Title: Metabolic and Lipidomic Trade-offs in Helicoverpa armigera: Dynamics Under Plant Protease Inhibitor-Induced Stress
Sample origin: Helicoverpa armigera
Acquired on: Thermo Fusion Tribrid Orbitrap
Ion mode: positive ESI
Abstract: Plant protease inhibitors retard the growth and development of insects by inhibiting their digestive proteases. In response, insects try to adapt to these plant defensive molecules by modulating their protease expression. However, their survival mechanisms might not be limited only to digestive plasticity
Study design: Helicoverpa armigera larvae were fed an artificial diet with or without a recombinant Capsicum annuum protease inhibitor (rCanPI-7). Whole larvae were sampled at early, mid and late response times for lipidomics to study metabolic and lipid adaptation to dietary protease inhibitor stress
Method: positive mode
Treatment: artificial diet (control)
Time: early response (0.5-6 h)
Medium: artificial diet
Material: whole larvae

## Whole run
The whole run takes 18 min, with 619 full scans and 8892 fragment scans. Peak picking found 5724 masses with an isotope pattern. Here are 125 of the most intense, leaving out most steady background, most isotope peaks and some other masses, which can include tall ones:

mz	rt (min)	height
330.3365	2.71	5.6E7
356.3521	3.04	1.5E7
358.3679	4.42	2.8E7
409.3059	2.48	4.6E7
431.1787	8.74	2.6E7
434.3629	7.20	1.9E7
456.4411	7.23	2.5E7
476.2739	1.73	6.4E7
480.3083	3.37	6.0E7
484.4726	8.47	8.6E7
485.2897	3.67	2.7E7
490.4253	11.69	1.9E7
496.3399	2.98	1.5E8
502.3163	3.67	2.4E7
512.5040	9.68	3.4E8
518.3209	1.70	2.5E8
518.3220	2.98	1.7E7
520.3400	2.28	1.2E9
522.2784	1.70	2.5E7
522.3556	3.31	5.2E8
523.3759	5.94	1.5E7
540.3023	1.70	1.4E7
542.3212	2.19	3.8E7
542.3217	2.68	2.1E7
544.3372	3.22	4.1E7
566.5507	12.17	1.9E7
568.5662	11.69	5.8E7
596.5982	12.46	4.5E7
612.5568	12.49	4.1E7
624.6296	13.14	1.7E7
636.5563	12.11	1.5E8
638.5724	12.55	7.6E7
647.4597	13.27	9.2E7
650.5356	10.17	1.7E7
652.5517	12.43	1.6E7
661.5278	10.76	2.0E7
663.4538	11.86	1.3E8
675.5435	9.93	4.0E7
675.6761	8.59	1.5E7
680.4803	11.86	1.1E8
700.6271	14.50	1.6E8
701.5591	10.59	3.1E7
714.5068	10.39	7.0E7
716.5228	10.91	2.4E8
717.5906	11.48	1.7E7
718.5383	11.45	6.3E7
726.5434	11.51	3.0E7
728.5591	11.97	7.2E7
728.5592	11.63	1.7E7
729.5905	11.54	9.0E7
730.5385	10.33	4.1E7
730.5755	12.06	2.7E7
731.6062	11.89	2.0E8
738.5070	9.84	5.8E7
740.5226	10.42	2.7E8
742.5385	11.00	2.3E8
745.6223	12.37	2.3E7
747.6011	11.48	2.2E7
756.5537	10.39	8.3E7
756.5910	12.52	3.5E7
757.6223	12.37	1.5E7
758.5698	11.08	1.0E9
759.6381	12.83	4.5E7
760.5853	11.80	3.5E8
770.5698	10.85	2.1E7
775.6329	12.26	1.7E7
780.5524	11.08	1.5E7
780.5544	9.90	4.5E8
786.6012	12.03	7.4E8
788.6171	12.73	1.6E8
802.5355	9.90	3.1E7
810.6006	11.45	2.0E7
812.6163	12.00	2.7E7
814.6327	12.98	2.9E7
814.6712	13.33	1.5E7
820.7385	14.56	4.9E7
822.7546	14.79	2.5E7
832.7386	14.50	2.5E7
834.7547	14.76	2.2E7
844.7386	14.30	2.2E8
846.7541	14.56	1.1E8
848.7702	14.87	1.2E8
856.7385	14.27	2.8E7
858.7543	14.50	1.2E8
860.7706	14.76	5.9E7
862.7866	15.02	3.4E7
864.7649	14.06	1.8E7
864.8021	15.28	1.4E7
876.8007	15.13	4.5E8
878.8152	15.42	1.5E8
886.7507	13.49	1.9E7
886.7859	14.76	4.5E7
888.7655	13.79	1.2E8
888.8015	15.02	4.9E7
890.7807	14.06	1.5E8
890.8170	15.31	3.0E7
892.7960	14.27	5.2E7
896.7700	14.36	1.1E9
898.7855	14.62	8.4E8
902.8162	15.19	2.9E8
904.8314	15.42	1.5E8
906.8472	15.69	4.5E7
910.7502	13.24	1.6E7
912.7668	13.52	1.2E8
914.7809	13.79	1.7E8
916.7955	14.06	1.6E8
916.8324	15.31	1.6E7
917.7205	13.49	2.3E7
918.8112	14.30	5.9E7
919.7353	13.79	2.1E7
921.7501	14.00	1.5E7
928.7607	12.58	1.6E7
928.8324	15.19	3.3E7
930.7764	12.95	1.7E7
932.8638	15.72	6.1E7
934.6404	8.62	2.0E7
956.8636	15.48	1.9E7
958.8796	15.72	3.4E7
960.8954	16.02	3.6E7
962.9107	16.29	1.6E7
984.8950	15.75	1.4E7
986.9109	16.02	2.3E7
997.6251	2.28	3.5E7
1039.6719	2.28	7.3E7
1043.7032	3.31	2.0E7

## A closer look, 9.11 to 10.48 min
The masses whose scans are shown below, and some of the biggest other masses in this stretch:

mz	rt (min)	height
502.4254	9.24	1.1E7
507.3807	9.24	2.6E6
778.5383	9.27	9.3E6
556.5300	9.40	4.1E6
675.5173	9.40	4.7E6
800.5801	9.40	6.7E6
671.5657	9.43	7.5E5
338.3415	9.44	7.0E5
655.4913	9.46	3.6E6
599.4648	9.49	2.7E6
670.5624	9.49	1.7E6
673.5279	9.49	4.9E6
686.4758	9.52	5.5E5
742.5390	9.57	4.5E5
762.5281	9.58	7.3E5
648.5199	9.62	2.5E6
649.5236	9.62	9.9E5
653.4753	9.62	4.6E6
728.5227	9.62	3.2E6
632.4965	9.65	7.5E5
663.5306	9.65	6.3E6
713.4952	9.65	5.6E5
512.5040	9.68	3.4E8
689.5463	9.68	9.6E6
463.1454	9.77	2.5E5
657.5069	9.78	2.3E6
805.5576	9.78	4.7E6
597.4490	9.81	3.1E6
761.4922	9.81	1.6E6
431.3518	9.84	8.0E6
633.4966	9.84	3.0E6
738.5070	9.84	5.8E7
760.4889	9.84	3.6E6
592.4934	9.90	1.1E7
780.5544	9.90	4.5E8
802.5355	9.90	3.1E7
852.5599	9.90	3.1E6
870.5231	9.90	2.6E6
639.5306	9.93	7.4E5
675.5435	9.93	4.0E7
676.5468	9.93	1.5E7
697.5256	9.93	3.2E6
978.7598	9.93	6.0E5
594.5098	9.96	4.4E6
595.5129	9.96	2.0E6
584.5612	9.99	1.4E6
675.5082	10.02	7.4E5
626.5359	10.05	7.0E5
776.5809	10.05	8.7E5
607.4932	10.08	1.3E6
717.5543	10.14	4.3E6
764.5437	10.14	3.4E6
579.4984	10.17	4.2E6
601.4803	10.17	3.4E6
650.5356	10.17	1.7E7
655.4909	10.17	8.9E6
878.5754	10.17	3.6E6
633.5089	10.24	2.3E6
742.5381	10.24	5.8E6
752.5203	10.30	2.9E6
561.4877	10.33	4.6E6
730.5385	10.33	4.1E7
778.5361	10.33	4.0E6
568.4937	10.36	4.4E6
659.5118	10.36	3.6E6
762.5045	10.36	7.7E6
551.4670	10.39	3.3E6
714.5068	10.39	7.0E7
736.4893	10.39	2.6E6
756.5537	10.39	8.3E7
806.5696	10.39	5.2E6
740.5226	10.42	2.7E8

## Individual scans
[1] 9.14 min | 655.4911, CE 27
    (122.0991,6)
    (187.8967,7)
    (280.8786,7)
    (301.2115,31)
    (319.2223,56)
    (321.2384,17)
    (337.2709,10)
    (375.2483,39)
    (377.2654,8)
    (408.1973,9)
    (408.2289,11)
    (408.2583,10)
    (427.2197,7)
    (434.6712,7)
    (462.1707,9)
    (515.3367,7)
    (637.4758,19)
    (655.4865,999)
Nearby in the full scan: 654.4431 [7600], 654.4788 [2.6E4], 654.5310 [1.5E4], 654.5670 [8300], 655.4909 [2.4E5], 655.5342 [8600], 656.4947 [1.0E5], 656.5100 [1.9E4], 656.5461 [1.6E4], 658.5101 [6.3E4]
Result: Ion formula probably C39H68NaO6+.
Assigned peaks:
  655.4865: C39H68NaO6+ precursor
  637.4758: C39H66NaO5+ (H2O lost)
  375.2483: C21H36NaO4+
  337.2709: C21H37O3+
  321.2384: C18H34NaO3+
  319.2223: C18H32NaO3+
  301.2115: C18H30NaO2+

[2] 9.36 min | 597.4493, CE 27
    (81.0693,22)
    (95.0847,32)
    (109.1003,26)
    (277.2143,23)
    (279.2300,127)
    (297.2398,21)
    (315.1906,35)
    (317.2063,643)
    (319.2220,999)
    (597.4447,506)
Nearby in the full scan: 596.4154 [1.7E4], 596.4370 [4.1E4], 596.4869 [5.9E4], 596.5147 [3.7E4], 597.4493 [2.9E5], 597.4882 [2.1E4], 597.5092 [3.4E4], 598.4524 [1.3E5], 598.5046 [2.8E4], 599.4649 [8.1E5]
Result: C36H62NaO5+; most likely C36H62O5 as [M+Na]+. No structure assigned. This ion alone may not settle the call.
Assigned peaks:
  597.4447: C36H62NaO5+ precursor
  319.2220: C18H32NaO3+
  317.2063: C18H30NaO3+
  279.2300: C18H31O2+

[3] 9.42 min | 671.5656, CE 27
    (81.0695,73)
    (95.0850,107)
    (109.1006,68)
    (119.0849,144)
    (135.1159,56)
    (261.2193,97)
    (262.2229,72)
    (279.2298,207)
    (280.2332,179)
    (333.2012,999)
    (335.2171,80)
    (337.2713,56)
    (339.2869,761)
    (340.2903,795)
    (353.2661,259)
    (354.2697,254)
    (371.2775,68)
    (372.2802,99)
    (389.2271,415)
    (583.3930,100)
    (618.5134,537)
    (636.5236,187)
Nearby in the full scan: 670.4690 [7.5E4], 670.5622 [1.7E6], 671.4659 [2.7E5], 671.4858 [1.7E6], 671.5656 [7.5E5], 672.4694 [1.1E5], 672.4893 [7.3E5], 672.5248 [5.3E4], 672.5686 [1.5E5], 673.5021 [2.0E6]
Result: The ion is C39H76NO7+. What was isolated is the M+1 isotope of that ion. The spectrum may be mixed.

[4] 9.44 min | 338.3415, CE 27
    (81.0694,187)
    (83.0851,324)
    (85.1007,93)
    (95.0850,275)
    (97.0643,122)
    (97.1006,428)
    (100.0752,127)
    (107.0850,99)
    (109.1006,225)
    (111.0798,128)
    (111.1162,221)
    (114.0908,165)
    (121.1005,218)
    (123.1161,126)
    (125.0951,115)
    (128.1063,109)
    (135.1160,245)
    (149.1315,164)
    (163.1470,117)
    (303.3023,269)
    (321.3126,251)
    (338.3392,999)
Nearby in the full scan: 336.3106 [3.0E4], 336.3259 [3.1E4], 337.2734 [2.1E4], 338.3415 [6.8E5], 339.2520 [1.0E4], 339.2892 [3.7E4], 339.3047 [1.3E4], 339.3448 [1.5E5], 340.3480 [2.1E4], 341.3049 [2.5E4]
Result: C22H44NO+; most likely C22H43NO as [M+H]+. No structure assigned. Class: Fatty Acyls.
Assigned peaks:
  338.3392: C22H44NO+ precursor
  321.3126: C22H41O+ (NH3 lost)
  303.3023: C22H39+ (H2O + NH3 lost)
  163.1470: C12H19+
  149.1315: C11H17+
  135.1160: C10H15+
  128.1063: C7H14NO+
  125.0951: C8H13O+
  123.1161: C9H15+
  121.1005: C9H13+
  114.0908: C6H12NO+
  111.1162: C8H15+
  111.0798: C7H11O+
  109.1006: C8H13+
  107.0850: C8H11+
  100.0752: C5H10NO+
  97.1006: C7H13+
  97.0643: C6H9O+
  95.0850: C7H11+
  85.1007: C6H13+
  83.0851: C6H11+
  81.0694: C6H9+

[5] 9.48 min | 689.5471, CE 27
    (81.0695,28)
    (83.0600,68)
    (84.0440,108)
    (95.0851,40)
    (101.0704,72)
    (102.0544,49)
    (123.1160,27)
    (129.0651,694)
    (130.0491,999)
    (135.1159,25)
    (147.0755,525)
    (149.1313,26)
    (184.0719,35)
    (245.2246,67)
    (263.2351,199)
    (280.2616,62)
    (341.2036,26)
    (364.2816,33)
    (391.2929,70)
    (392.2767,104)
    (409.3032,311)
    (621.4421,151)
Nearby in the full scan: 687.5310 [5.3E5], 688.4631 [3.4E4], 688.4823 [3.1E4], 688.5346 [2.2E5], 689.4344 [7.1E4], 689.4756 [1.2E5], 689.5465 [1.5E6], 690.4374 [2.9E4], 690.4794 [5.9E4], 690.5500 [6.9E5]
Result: C41H73N2O6+; most likely C41H72N2O6 as [M+H]+. No structure assigned.
Possible structures for C41H72N2O6 [M+H]+ (probability):
  CCCCCC=CCC=CCCCCCCCC(=O)OC(CC=CCCCCCCCC(=O)NC(CCC(N)=O)C(=O)O)CCCCCC (in silico) 9%
  CCCCCC=CCC=CCCCCCCCC(=O)OC(C=CCCCCCCCC)CCCCCCC(=O)NC(CCC(N)=O)C(=O)O (in silico) 3%
  other 88%
Assigned peaks:
  409.3032: C23H41N2O4+
  392.2767: C23H38NO4+
  391.2929: C23H39N2O3+
  280.2616: C18H34NO+
  263.2351: C18H31O+
  245.2246: C18H29+
  147.0755: C5H11N2O3+
  130.0491: C5H8NO3+
  129.0651: C5H9N2O2+
  102.0544: C4H8NO2+
  101.0704: C4H9N2O+
  84.0440: C4H6NO+
  83.0600: C4H7N2+

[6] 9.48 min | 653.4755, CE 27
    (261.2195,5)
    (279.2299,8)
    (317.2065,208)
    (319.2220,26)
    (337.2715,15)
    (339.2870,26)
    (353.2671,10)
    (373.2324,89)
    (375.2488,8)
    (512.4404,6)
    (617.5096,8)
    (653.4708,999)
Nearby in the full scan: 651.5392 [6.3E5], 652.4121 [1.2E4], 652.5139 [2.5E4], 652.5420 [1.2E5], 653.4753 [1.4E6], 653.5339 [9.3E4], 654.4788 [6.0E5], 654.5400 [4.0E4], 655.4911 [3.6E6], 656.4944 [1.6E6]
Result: Ion formula probably C39H66NaO6+.
Assigned peaks:
  653.4708: C39H66NaO6+ precursor
  373.2324: C21H34NaO4+
  353.2671: C21H37O4+
  339.2870: C21H39O3+
  337.2715: C21H37O3+
  319.2220: C18H32NaO3+
  317.2065: C18H30NaO3+
  279.2299: C18H31O2+

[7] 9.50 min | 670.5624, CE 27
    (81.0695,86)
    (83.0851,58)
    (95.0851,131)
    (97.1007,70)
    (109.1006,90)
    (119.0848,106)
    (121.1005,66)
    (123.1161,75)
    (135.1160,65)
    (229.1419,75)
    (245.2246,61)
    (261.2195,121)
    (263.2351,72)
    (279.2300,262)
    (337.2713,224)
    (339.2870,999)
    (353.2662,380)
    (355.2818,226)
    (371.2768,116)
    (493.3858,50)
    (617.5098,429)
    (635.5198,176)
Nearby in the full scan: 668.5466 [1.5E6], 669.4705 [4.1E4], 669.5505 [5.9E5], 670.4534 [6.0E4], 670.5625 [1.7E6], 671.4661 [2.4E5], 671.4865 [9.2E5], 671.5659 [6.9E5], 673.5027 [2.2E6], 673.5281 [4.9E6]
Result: The ion is C39H76NO7+.
Assigned peaks:
  635.5198: C39H71O6+ (H2O + NH3 lost)
  617.5098: C39H69O5+ (2 H2O + NH3 lost)
  371.2768: C21H39O5+
  355.2818: C21H39O4+
  353.2662: C21H37O4+
  339.2870: C21H39O3+
  337.2713: C21H37O3+
  279.2300: C18H31O2+
  263.2351: C18H31O+
  261.2195: C18H29O+
  245.2246: C18H29+
  229.1419: C12H21O4+
  135.1160: C10H15+
  123.1161: C9H15+
  121.1005: C9H13+
  119.0848: C9H11+
  109.1006: C8H13+
  97.1007: C7H13+
  95.0851: C7H11+
  83.0851: C6H11+
  81.0695: C6H9+

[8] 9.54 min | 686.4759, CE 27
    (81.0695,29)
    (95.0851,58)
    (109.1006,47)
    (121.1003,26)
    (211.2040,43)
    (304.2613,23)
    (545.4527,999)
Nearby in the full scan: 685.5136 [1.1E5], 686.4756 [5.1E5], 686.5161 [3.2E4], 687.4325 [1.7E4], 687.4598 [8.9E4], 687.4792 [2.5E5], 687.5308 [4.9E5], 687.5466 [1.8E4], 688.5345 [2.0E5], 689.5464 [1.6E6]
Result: Level 3: PE 32:3 | C37H68NO8P | [M+H]+.
Assigned peaks:
  545.4527: C35H61O4+
  211.2040: C14H27O+
  109.1006: C8H13+
  95.0851: C7H11+

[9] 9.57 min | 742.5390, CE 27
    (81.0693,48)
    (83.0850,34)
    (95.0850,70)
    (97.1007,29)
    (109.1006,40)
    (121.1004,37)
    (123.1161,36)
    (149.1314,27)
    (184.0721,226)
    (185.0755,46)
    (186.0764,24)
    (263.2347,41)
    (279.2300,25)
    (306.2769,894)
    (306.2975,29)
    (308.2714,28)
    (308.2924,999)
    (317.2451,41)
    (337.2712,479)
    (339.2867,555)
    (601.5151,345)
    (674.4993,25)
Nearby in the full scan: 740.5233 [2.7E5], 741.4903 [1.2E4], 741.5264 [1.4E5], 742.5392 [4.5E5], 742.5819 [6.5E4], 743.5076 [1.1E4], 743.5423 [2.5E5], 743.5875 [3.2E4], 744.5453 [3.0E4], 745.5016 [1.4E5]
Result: The ion is C41H77NO8P+. Class: Glycerophospholipids.
Assigned peaks:
  601.5151: C39H69O4+
  339.2867: C21H39O3+
  337.2712: C21H37O3+
  317.2451: C21H33O2+
  308.2924: C20H38NO+
  306.2769: C20H36NO+
  263.2347: C18H31O+
  184.0721: C5H15NO4P+
  109.1006: C8H13+
  95.0850: C7H11+
  81.0693: C6H9+

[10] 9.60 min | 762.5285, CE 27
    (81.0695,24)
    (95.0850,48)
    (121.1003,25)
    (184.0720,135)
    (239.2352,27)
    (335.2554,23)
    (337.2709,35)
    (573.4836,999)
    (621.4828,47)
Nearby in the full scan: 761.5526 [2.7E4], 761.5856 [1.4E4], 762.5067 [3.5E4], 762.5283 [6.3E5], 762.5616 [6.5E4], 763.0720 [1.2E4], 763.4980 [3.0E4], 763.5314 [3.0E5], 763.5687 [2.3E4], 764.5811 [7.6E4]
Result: PG 34:3, C40H73O10P, [M+NH4]+; phosphatidylglycerol (or its isomer BMP) by its class-specific fragments.
Assigned peaks:
  621.4828: C34H70O7P+
  573.4836: C37H65O4+
  95.0850: C7H11+

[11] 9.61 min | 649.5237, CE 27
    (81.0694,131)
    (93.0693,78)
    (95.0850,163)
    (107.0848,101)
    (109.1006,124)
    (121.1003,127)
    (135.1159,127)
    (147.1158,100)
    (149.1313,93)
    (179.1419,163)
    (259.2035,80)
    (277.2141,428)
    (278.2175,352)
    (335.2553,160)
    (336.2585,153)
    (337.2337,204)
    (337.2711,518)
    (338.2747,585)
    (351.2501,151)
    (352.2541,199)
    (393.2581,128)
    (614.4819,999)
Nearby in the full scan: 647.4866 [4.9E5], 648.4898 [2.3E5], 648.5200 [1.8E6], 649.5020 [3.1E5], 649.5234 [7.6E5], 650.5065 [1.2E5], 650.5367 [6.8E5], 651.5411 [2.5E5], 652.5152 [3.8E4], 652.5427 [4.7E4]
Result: The ion is C39H70NO6+. What was isolated is the M+1 isotope of that ion.

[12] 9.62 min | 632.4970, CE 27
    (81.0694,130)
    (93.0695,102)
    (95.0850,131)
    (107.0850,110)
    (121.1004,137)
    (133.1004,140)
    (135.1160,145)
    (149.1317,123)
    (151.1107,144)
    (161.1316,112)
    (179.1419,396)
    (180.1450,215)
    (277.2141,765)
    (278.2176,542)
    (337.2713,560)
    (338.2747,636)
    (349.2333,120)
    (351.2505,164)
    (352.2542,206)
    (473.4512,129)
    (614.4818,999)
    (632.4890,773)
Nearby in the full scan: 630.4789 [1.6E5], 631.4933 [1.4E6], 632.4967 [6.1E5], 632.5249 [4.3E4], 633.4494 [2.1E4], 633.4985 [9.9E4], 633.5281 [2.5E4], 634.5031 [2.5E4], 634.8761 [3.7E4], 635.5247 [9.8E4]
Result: Precursor loses H2O to 614.4818. Small ions: 161.1316 C12H17+, 151.1107 C10H15O+, 149.1317 C11H17+, 135.1160 C10H15+, 133.1004 C10H13+, 121.1004 C9H13+, 107.0850 C8H11+, 95.0850 C7H11+, 93.0695 C7H9+, 81.0694 C6H9+.

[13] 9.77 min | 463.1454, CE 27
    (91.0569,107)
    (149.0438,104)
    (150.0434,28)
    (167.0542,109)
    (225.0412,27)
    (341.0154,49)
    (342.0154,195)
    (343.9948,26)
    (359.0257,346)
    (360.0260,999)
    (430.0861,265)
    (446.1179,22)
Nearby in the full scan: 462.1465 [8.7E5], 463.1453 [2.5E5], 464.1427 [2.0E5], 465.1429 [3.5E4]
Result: Reads as siloxane background ion.

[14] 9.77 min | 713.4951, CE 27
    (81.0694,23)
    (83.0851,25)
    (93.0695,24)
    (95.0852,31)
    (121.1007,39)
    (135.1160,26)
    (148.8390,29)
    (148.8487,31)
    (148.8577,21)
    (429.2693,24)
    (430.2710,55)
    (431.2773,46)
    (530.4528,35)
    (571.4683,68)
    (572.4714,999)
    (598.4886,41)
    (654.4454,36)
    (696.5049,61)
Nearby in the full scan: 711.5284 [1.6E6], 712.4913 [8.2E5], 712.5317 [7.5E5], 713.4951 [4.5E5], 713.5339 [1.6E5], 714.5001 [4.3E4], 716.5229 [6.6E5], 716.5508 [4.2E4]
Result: The ion is C39H71NO8P+. What was isolated is the M+1 isotope of that ion.

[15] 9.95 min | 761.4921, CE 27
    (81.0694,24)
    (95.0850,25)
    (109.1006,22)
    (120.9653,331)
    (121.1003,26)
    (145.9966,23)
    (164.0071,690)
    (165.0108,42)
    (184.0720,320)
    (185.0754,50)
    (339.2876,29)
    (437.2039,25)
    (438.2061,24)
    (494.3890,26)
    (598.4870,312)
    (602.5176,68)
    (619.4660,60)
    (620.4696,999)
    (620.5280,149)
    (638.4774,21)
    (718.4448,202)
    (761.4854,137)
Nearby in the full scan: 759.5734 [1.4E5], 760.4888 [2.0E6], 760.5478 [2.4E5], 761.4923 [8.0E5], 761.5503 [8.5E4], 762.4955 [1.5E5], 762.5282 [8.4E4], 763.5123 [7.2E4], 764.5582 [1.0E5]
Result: The ion is C41H72NNaO8P+. What was isolated is the M+1 isotope of that ion.

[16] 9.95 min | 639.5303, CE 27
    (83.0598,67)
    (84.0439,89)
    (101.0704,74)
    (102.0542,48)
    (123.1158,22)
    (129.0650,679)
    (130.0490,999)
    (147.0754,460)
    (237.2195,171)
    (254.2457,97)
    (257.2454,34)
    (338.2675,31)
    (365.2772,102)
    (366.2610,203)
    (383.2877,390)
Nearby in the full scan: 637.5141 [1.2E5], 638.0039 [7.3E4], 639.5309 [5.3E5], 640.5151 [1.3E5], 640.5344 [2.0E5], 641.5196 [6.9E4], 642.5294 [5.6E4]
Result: Small ions: 147.0754 C5H11N2O3+, 130.0490 C5H8NO3+, 129.0650 C5H9N2O2+, 101.0704 C4H9N2O+, 84.0439 C4H6NO+, 83.0598 C4H7N2+.

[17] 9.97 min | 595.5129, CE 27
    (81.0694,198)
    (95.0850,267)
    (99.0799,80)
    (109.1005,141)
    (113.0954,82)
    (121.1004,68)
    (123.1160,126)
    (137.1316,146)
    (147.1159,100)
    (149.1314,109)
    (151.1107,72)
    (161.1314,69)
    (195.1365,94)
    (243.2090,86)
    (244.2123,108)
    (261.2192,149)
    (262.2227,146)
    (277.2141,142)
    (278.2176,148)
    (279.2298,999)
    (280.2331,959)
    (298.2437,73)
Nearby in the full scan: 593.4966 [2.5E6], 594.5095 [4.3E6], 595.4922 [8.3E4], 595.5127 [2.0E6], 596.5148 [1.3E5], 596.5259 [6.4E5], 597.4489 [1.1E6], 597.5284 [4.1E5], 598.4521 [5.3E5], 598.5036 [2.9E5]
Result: C36H68NO5+; most likely C36H64O5 as [M+NH4]+. No structure assigned. What was isolated is the M+1 isotope of that ion.

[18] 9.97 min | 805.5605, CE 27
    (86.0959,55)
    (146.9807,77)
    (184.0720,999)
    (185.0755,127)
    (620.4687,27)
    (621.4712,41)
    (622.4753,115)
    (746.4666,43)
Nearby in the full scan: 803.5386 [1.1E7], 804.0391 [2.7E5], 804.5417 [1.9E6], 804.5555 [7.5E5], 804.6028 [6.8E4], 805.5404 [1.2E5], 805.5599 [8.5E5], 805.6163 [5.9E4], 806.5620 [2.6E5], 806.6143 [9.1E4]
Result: Probably PC 38:7, C46H78NO8P, as [M+H]+. What was isolated is the M+1 isotope of that ion.

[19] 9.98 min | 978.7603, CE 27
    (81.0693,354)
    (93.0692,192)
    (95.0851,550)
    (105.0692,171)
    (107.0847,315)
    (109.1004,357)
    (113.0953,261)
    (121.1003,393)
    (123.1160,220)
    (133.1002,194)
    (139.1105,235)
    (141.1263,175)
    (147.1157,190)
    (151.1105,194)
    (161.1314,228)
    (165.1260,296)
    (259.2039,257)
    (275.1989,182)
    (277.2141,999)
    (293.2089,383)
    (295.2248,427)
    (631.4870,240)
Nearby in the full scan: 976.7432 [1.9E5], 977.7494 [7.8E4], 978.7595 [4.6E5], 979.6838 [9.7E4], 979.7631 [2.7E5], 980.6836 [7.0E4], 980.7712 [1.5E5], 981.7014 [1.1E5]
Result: C57H104NO11+; most likely C57H100O11 as [M+NH4]+. No structure assigned. Class: Glycerolipids.
Assigned peaks:
  631.4870: C39H67O6+
  295.2248: C18H31O3+
  293.2089: C18H29O3+
  277.2141: C18H29O2+
  275.1989: C18H27O2+
  259.2039: C18H27O+
  165.1260: C11H17O+
  161.1314: C12H17+
  151.1105: C10H15O+
  147.1157: C11H15+
  141.1263: C9H17O+
  139.1105: C9H15O+
  133.1002: C10H13+
  123.1160: C9H15+
  121.1003: C9H13+
  113.0953: C7H13O+
  109.1004: C8H13+
  107.0847: C8H11+
  105.0692: C8H9+
  95.0851: C7H11+
  93.0692: C7H9+
  81.0693: C6H9+

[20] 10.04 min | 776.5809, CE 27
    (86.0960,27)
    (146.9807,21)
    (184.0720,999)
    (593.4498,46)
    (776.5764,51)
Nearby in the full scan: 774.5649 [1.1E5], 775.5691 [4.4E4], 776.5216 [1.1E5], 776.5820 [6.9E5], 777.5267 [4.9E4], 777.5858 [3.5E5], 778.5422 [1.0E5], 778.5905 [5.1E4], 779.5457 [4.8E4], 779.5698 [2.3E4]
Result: Probably PC 34:1;O, C42H82NO9P, as [M+H]+.
Assigned peaks:
  776.5764: C42H83NO9P+ precursor
  593.4498: C32H66O7P+
  184.0720: C5H15NO4P+

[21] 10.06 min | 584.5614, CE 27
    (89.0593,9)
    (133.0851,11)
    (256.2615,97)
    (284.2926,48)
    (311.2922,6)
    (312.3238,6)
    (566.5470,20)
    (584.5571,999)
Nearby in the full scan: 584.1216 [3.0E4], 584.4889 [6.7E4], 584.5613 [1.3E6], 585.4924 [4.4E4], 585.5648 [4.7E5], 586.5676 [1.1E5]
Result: Probably Cer 36:0;O3, C36H73NO4, as [M+H]+.
Assigned peaks:
  584.5571: C36H74NO4+ precursor
  566.5470: C36H72NO3+ (H2O lost)
  312.3238: C20H42NO+
  311.2922: C20H39O2+
  284.2926: C18H38NO+
  256.2615: C16H34NO+

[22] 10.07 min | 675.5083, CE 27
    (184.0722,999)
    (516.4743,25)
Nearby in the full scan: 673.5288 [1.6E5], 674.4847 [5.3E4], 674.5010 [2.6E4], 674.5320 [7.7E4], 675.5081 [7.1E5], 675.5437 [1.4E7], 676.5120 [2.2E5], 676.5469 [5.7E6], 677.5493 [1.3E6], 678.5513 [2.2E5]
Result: Tentatively the lipid SM 31:2;O3 (C36H71N2O7P, [M+H]+). The spectrum may be mixed.
Assigned peaks:
  184.0722: C5H15NO4P+

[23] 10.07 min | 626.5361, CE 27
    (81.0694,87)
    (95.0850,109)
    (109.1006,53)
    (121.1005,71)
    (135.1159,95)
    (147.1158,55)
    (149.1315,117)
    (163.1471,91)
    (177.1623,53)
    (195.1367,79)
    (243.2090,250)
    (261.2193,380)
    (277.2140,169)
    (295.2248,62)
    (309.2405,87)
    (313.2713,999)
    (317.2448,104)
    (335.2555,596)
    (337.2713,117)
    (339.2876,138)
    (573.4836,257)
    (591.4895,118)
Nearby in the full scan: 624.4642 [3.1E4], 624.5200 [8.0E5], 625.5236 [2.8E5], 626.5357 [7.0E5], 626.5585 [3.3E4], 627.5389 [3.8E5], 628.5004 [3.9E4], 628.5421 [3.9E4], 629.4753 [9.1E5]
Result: Ion formula probably C37H72NO6+.
Assigned peaks:
  573.4836: C37H65O4+ (2 H2O + NH3 lost)
  339.2876: C21H39O3+
  337.2713: C21H37O3+
  335.2555: C21H35O3+
  317.2448: C21H33O2+
  313.2713: C19H37O3+
  309.2405: C19H33O3+
  295.2248: C18H31O3+
  277.2140: C18H29O2+
  261.2193: C18H29O+
  243.2090: C18H27+
  195.1367: C12H19O2+
  177.1623: C13H21+
  163.1471: C12H19+
  149.1315: C11H17+
  147.1158: C11H15+
  135.1159: C10H15+
  121.1005: C9H13+
  109.1006: C8H13+
  95.0850: C7H11+
  81.0694: C6H9+

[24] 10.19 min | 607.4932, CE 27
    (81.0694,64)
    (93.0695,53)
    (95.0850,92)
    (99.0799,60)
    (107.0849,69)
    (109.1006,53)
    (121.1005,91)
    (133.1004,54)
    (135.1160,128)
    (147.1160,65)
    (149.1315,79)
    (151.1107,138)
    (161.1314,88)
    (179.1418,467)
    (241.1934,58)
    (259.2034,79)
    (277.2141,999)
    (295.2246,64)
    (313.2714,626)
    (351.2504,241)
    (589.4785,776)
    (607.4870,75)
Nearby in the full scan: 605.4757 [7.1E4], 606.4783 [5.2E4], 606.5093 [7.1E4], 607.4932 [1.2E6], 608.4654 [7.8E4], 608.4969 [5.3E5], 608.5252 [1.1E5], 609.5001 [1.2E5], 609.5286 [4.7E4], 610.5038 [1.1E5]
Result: Ion formula probably C37H67O6+.
Assigned peaks:
  607.4870: C37H67O6+ precursor
  589.4785: C37H65O5+ (H2O lost)
  351.2504: C21H35O4+
  313.2714: C19H37O3+
  295.2246: C18H31O3+
  277.2141: C18H29O2+
  259.2034: C18H27O+
  241.1934: C18H25+
  179.1418: C12H19O+
  161.1314: C12H17+
  151.1107: C10H15O+
  149.1315: C11H17+
  147.1160: C11H15+
  135.1160: C10H15+
  133.1004: C10H13+
  121.1005: C9H13+
  109.1006: C8H13+
  107.0849: C8H11+
  99.0799: C6H11O+
  95.0850: C7H11+
  93.0695: C7H9+
  81.0694: C6H9+

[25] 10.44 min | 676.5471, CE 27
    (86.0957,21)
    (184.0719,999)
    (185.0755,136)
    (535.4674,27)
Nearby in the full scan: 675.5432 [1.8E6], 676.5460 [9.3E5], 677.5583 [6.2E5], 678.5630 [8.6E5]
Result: Probably SM 32:1;O2, C37H75N2O6P, as [M+H]+. What was isolated is the M+1 isotope of that ion.

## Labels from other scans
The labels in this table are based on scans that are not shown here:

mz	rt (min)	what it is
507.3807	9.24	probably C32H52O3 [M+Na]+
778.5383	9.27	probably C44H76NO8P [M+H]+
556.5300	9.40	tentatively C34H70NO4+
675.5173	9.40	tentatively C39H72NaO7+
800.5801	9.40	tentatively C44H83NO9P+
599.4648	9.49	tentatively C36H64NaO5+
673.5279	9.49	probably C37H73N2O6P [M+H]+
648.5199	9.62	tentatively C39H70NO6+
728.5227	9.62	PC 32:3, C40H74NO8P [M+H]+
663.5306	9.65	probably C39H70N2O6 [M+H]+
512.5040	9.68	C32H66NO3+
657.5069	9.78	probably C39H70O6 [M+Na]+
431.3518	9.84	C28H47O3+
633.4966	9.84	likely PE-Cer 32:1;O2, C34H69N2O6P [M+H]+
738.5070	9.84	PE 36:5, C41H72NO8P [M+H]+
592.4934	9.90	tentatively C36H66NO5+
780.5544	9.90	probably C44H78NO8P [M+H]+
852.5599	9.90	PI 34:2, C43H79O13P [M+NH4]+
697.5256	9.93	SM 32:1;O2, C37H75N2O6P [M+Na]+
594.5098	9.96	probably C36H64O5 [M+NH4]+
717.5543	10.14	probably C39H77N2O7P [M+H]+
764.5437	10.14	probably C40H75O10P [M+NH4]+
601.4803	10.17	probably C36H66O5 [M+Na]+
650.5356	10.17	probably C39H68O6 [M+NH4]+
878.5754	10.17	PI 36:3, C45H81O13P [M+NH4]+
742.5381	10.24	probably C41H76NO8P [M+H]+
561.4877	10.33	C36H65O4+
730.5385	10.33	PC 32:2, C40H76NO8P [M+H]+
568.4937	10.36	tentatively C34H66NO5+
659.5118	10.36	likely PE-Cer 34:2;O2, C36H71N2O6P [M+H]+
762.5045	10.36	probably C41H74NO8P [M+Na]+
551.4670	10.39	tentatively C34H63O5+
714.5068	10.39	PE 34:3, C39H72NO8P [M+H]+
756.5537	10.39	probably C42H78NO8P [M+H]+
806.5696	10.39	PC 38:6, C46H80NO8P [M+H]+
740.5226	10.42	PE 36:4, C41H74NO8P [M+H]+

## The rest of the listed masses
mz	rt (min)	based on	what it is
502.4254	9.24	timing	probably [M+NH4]+ of the molecule that gives 507.3807 (C32H52O3)
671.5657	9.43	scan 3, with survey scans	probably an isotope peak of 670.5624
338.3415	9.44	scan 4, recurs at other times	probably C22H43NO [M+H]+ (perhaps background, or a peak's tail)
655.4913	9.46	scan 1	tentatively C39H68NaO6+
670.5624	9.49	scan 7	C39H76NO7+
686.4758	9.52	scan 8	PE 32:3, C37H68NO8P [M+H]+
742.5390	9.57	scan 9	C41H77NO8P+
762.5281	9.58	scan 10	PG 34:3 or its isomer BMP, C40H73O10P [M+NH4]+
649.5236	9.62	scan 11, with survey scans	probably an isotope peak of 648.5199
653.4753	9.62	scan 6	tentatively C39H66NaO6+
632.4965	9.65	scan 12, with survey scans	probably an isotope peak of 631.4930
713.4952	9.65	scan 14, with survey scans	probably an isotope peak of 712.4912
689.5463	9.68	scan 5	probably C41H72N2O6 [M+H]+
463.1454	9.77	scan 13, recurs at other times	probably a siloxane background ion (perhaps background, or a peak's tail)
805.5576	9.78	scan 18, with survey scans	probably an isotope peak of 804.5541
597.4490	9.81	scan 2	probably C36H62O5 [M+Na]+
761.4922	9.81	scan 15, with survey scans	probably an isotope peak of 760.4889
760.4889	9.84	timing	probably [M+Na]+ of the molecule that gives 738.5070 (PE 36:5)
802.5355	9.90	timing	probably [M+Na]+ of the molecule that gives 780.5544 (C44H78NO8P)
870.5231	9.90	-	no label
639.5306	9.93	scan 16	no label
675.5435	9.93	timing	probably [M+H]+ of the molecule that gives 697.5256 (SM 32:1;O2)
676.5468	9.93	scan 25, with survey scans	probably an isotope peak of 675.5435
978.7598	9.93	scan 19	probably C57H100O11 [M+NH4]+
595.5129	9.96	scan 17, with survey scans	probably an isotope peak of 594.5098
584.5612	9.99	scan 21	likely Cer 36:0;O3, C36H73NO4 [M+H]+
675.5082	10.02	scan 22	tentatively SM 31:2;O3, C36H71N2O7P [M+H]+ (the spectrum may be mixed)
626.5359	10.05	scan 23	tentatively C37H72NO6+
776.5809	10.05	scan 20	likely PC 34:1;O, C42H82NO9P [M+H]+
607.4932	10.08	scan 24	tentatively C37H67O6+
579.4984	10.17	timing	probably [M+H]+ of the molecule that gives 601.4803 (C36H66O5)
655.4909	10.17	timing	probably [M+Na]+ of the molecule that gives 650.5356 (C39H68O6)
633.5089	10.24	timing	probably [M+H]+ of the molecule that gives 650.5356 (C39H68O6)
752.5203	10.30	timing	probably [M+Na]+ of the molecule that gives 730.5385 (PC 32:2)
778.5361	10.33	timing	probably [M+Na]+ of the molecule that gives 756.5537 (C42H78NO8P)
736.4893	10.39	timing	probably [M+Na]+ of the molecule that gives 714.5068 (PE 34:3)

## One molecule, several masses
- At 9.24 min, 2 masses probably come from one molecule, C32H52O3: 507.3807 [M+Na]+ and 502.4254 [M+NH4]+.
- At 9.84 min, 2 masses probably come from one molecule, PE 36:5 (C41H72NO8P): 738.5070 [M+H]+ and 760.4889 [M+Na]+.
- At 9.90 min, 2 masses probably come from one molecule, C44H78NO8P: 780.5544 [M+H]+ and 802.5355 [M+Na]+.
- At 9.93 min, 2 masses probably come from one molecule, SM 32:1;O2 (C37H75N2O6P): 697.5256 [M+Na]+ and 675.5435 [M+H]+.
- At 10.17 min, 3 masses probably come from one molecule, C39H68O6: 650.5356 [M+NH4]+, 633.5089 [M+H]+ and 655.4909 [M+Na]+.
- At 10.17 min, 2 masses probably come from one molecule, C36H66O5: 601.4803 [M+Na]+ and 579.4984 [M+H]+.
- At 10.33 min, 2 masses probably come from one molecule, PC 32:2 (C40H76NO8P): 730.5385 [M+H]+ and 752.5203 [M+Na]+.
- At 10.39 min, 2 masses probably come from one molecule, PE 34:3 (C39H72NO8P): 714.5068 [M+H]+ and 736.4893 [M+Na]+.
- At 10.39 min, 2 masses probably come from one molecule, C42H78NO8P: 756.5537 [M+H]+ and 778.5361 [M+Na]+.